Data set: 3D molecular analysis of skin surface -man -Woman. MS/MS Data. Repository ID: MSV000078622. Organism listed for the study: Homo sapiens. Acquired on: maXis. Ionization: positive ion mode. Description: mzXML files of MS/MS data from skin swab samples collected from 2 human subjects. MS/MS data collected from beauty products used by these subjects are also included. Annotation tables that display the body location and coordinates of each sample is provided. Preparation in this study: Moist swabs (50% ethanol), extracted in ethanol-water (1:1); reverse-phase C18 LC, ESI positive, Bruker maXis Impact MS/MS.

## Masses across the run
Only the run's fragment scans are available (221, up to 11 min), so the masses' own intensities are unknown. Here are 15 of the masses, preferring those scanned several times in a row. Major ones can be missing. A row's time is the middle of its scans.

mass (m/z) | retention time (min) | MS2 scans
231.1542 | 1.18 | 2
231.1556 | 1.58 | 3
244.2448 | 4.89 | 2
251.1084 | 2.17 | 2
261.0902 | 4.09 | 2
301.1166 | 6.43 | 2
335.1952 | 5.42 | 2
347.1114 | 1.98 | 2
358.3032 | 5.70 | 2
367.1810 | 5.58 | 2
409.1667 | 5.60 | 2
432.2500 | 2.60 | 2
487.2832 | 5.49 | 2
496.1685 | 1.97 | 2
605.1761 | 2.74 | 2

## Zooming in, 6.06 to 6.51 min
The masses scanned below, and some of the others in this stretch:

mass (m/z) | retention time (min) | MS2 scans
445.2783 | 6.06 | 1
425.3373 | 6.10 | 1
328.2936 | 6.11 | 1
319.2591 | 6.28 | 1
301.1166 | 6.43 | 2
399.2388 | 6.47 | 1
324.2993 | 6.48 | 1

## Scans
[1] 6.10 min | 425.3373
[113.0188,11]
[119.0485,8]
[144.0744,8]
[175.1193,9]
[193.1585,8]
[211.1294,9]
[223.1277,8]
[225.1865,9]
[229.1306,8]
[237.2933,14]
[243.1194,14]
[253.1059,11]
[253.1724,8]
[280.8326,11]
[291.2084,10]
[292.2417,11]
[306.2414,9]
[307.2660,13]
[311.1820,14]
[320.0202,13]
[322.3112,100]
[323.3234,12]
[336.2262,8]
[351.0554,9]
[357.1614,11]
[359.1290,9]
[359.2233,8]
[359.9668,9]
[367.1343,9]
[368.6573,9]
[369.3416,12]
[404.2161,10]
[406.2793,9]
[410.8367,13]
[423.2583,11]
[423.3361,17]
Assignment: Tentative composition C24H45N2O4+. A better scan would help confirm this. Much of the strong signal is not assigned to this ion.

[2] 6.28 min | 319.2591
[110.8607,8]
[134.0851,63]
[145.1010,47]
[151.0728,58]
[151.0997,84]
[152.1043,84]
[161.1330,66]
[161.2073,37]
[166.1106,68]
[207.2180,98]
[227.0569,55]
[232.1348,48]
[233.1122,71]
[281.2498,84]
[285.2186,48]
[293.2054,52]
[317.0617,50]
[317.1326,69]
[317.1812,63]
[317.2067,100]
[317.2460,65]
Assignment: Tentative composition C19H36NaO2+. Another ion of the same compound would help confirm this. Much of the strong signal is not assigned to this ion.

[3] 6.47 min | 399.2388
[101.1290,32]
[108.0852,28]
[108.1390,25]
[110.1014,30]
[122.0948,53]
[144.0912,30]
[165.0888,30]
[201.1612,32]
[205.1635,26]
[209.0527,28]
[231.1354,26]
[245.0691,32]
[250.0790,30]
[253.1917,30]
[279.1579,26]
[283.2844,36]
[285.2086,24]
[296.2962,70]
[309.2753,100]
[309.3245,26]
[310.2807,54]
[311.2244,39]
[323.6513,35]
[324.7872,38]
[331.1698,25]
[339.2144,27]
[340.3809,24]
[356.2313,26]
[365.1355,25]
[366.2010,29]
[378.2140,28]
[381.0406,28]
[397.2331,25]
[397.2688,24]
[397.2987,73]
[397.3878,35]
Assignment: Tentative composition C18H39O7S+. A better scan would help confirm this.

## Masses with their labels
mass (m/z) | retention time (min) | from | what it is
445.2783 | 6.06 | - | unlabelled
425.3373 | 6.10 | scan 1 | tentatively C24H45N2O4+ (the spectrum may be mixed)
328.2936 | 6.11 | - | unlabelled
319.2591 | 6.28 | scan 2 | tentatively C19H36NaO2+ (the spectrum may be mixed)
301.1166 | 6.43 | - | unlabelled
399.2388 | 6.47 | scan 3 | tentatively C18H39O7S+
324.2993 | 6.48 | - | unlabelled